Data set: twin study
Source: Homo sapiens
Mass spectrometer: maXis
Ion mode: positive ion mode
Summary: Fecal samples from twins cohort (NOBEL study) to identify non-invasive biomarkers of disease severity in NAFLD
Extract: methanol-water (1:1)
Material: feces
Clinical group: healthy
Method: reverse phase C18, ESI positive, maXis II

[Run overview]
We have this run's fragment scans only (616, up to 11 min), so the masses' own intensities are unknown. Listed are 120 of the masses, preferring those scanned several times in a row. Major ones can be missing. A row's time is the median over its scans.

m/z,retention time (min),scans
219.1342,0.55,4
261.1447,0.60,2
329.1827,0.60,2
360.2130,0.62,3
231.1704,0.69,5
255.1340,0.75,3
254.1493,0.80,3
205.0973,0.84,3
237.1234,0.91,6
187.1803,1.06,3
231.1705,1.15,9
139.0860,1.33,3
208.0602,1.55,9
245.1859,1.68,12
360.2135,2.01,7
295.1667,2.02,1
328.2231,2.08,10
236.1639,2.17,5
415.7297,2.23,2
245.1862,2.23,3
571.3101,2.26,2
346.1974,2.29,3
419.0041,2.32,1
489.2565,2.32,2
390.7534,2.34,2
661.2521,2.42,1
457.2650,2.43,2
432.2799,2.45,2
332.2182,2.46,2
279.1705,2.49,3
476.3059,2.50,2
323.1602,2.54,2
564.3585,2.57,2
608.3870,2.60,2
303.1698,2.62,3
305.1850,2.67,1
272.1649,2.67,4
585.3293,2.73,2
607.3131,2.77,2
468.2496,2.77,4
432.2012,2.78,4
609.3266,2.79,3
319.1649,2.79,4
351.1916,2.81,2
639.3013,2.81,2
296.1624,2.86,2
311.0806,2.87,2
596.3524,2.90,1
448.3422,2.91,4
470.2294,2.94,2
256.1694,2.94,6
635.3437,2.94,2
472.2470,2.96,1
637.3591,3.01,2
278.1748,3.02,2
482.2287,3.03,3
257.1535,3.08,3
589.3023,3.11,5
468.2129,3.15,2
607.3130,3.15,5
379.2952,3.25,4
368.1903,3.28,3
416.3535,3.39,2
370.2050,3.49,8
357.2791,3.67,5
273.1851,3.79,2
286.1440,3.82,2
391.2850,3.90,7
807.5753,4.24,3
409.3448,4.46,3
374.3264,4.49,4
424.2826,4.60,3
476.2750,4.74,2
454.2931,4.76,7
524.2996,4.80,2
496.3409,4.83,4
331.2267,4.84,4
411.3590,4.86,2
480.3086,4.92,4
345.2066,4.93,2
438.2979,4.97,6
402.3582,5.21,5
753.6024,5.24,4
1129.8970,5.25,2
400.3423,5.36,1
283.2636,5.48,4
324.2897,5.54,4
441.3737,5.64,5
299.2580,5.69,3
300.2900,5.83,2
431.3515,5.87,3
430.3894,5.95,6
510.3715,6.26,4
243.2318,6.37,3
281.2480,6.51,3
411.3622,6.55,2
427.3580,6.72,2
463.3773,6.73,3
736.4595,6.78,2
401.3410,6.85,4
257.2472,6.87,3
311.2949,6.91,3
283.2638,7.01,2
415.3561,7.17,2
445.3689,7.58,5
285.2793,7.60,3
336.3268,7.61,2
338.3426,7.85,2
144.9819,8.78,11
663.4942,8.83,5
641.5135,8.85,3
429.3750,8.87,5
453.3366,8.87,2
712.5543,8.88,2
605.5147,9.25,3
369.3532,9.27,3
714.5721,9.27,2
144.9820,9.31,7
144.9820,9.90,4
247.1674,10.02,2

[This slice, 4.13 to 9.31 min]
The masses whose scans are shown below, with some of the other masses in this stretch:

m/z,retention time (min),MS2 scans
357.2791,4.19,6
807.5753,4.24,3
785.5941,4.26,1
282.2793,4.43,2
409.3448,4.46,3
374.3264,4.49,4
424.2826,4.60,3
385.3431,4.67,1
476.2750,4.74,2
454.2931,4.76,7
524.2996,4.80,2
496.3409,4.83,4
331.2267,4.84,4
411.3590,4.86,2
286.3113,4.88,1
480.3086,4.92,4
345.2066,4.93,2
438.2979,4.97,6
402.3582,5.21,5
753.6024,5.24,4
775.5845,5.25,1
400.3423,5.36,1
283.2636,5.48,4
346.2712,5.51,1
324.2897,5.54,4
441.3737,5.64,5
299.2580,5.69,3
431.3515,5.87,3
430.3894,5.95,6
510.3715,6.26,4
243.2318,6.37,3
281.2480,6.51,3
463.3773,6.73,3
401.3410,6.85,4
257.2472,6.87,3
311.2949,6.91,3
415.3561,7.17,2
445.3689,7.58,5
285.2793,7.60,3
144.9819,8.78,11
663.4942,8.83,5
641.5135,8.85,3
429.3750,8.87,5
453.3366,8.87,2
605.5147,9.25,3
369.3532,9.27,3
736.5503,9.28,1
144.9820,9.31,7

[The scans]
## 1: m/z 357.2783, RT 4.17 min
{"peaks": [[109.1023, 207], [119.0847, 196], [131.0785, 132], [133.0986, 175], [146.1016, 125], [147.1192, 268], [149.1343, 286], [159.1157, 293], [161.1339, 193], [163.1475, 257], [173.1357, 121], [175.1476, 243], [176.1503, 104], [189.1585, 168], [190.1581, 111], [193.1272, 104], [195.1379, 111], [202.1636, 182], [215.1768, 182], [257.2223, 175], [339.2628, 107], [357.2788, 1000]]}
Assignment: The ion is C24H37O2+.

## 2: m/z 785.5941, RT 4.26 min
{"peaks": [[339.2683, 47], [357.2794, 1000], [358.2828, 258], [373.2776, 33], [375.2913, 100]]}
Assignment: The ion is C48H81O8+. This scan alone may not settle the call.

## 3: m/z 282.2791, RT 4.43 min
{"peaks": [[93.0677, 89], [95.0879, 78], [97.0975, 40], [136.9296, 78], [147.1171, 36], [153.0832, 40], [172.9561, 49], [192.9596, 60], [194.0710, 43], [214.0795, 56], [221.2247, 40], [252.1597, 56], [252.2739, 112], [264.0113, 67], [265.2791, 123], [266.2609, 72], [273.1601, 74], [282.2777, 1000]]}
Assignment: Best ion formula, uncertain: C18H36NO+.

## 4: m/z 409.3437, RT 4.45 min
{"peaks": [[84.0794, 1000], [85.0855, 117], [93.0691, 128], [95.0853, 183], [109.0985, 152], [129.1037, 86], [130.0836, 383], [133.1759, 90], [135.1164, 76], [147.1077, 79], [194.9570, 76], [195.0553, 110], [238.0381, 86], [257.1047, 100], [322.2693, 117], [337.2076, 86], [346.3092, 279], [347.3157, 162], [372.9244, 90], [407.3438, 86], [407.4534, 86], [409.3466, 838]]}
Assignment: By mass alone: 135.1164 C10H15+, 95.0853 C7H11+, 93.0691 C7H9+, 84.0794 C5H10N+. Often a marker: 84.0794 (lysine or pipecolate immonium); isomers are possible.

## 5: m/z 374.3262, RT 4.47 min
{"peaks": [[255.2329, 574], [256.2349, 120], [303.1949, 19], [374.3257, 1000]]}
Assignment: Best ion formula, uncertain: C21H44NO4+. This scan alone may not settle the call.

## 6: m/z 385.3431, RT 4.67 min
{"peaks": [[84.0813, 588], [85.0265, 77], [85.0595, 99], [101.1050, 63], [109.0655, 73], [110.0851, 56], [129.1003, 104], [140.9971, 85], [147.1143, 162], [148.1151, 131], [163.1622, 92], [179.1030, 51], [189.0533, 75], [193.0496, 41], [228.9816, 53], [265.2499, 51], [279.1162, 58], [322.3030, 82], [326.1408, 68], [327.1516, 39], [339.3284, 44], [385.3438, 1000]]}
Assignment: By mass alone: 84.0813 C5H10N+. Often a marker: 84.0813 (lysine or pipecolate immonium); isomers are possible. Ranked ion formulas (unconfirmed): C22H45N2O3+ 0.32. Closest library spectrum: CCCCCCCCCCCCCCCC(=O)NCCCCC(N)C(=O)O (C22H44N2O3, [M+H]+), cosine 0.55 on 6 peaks; too weak to name it.

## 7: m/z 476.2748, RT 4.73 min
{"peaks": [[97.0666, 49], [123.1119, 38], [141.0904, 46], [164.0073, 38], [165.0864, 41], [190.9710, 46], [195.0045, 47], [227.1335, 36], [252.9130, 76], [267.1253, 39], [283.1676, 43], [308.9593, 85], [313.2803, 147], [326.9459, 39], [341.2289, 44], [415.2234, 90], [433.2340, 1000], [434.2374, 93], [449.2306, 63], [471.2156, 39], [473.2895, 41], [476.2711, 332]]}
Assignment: Best ion formula, uncertain: C21H44NNaO7P+. This scan alone may not settle the call.

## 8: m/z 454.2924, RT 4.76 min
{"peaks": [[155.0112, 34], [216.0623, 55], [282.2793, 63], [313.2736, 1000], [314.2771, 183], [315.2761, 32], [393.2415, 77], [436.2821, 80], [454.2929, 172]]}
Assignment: lysophosphatidylethanolamine; LPE 16:0; C21H44NO7P; [M+H]+.
Fragment ions:
m/z 454.2929 C21H45NO7P+ precursor
m/z 436.2821 C21H43NO6P+
m/z 313.2736 C19H37O3+
m/z 282.2793 C18H36NO+
m/z 216.0623 C5H15NO6P+

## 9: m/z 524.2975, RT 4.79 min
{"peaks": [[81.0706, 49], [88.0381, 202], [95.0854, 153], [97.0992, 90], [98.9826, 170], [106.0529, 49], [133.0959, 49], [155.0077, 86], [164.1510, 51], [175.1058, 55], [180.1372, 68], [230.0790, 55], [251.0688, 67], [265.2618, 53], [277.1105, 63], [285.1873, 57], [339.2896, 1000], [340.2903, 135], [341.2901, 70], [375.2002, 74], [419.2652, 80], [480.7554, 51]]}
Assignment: A weak lead: LPS 18:1, C24H46NO9P, [M+H]+. Confidence 0.62.
Fragment ions:
m/z 339.2896 C21H39O3+
m/z 251.0688 C16H11O3+
m/z 230.0790 C13H12NO3+
m/z 180.1372 C11H18NO+
m/z 98.9826 H4O4P+
m/z 95.0854 C7H11+
m/z 88.0381 C3H6NO2+

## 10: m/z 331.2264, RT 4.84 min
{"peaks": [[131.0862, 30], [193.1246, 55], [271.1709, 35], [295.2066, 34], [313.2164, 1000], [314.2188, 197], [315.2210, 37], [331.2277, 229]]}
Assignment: Ion C21H31O3+, likely [M+H]+ of C21H30O3; structure open. This scan alone may not settle the call. Confidence 0.72.
Fragment ions:
m/z 331.2277 C21H31O3+ precursor
m/z 313.2164 C21H29O2+

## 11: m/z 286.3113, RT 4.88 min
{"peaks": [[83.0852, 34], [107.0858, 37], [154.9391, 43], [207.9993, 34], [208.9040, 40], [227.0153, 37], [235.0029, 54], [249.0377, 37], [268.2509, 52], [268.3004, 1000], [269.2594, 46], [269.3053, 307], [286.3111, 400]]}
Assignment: The ion is C18H40NO+. This scan alone may not settle the call.

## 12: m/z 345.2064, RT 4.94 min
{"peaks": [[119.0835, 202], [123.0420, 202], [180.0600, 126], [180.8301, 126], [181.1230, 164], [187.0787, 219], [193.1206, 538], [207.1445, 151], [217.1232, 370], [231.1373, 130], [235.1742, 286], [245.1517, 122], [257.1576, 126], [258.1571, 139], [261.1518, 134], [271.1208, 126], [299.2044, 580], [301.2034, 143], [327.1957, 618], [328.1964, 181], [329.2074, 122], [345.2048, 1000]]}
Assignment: Tentatively 11-Nor-9-carboxy-.DELTA.9-THC, CCCCCc1cc(O)c2c(c1)OC(C)(C)C1CCC(C(=O)O)=CC21 (C21H28O4, [M+H]+).

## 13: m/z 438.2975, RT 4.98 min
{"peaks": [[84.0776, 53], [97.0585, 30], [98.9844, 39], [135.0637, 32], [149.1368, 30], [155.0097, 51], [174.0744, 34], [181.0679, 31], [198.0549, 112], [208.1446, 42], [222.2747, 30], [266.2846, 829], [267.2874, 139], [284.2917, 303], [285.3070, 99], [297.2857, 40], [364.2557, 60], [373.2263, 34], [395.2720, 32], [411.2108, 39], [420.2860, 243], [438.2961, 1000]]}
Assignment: The ion is C21H45NO6P+. This scan alone may not settle the call.

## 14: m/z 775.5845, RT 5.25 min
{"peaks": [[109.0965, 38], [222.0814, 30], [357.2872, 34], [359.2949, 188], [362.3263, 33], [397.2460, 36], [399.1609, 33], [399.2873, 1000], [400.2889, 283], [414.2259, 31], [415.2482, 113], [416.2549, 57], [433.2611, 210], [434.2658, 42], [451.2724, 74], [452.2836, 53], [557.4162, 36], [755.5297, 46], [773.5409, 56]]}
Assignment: The ion is C48H80NaO6+. This scan alone may not settle the call. Confidence 0.95.
Fragment ions:
m/z 415.2482 C25H35O5+

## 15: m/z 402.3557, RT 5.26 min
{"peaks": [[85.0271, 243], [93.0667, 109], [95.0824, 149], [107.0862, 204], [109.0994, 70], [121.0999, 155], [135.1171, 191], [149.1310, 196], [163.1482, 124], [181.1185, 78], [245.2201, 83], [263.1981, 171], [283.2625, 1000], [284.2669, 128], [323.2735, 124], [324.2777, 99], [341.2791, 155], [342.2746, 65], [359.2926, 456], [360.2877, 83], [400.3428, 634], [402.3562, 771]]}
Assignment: Best ion formula, uncertain: C23H48NO4+. This scan alone may not settle the call.

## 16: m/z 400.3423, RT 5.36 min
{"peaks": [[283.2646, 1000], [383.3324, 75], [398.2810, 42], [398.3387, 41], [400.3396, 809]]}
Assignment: Best ion formula, uncertain: C23H46NO4+. This scan alone may not settle the call.

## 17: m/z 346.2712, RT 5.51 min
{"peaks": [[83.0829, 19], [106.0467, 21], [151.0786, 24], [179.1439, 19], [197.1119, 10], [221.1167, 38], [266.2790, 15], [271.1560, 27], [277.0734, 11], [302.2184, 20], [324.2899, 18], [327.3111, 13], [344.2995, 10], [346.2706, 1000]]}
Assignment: The ion is C20H37NNaO2+. This ion alone may not settle the call.

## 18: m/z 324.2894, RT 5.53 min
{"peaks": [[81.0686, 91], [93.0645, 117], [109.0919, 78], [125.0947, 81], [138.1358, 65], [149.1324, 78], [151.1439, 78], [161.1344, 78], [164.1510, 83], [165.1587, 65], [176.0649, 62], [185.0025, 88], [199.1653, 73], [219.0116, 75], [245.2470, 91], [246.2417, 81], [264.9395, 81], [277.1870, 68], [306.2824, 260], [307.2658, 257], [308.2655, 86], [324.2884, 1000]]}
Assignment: The ion is C20H38NO2+.

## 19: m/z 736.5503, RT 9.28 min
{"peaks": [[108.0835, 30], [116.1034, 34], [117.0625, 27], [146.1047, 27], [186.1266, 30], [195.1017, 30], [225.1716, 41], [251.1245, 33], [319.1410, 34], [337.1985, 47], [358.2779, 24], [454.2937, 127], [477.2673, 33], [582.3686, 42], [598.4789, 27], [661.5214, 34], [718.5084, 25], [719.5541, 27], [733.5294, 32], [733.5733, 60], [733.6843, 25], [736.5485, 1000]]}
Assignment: Best ion formula, uncertain: C44H75NNaO6+. This ion alone may not settle the call.

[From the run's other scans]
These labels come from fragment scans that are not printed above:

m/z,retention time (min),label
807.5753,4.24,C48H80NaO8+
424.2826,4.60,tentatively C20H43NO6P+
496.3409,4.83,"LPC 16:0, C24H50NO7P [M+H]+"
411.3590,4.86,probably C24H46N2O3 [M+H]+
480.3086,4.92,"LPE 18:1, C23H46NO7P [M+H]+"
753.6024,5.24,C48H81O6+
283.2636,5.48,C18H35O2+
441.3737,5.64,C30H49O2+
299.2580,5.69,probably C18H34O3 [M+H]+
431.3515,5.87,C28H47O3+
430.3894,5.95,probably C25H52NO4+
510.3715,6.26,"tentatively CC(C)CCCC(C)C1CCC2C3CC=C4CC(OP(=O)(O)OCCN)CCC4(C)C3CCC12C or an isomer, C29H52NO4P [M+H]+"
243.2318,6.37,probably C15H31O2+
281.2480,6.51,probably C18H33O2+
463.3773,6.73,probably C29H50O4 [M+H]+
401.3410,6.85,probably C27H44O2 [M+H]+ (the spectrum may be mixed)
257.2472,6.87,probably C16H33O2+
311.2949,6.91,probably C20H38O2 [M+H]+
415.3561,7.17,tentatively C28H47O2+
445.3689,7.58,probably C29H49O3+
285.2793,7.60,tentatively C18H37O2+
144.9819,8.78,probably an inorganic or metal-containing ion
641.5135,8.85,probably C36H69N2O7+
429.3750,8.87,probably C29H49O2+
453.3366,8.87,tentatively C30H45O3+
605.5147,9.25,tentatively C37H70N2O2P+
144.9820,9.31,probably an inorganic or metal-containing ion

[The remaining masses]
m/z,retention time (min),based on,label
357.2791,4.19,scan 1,probably C24H37O2+
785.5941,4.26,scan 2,probably C48H81O8+
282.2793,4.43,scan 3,tentatively C18H36NO+
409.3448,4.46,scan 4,unlabelled
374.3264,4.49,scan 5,tentatively C21H44NO4+
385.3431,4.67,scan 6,unlabelled
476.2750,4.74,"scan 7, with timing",probably [M+Na]+ of the molecule that gives 454.2931 (LPE 16:0)
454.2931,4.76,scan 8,"LPE 16:0, C21H44NO7P [M+H]+"
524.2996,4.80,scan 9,"tentatively LPS 18:1, C24H46NO9P [M+H]+"
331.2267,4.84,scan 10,probably C21H30O3 [M+H]+
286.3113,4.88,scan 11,probably C18H40NO+
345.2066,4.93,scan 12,"tentatively 11-Nor-9-carboxy-.DELTA.9-THC, C21H28O4 [M+H]+"
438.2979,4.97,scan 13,probably C21H45NO6P+
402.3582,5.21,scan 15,tentatively C23H48NO4+
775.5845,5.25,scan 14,probably C48H80NaO6+
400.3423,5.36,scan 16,tentatively C23H46NO4+
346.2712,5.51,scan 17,probably C20H37NNaO2+
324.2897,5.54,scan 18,probably C20H38NO2+
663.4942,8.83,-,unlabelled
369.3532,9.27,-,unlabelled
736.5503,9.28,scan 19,tentatively C44H75NNaO6+

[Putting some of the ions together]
- At 4.76 min, 2 masses probably come from one molecule, LPE 16:0 (C21H44NO7P): 454.2931 [M+H]+ and 476.2750 [M+Na]+.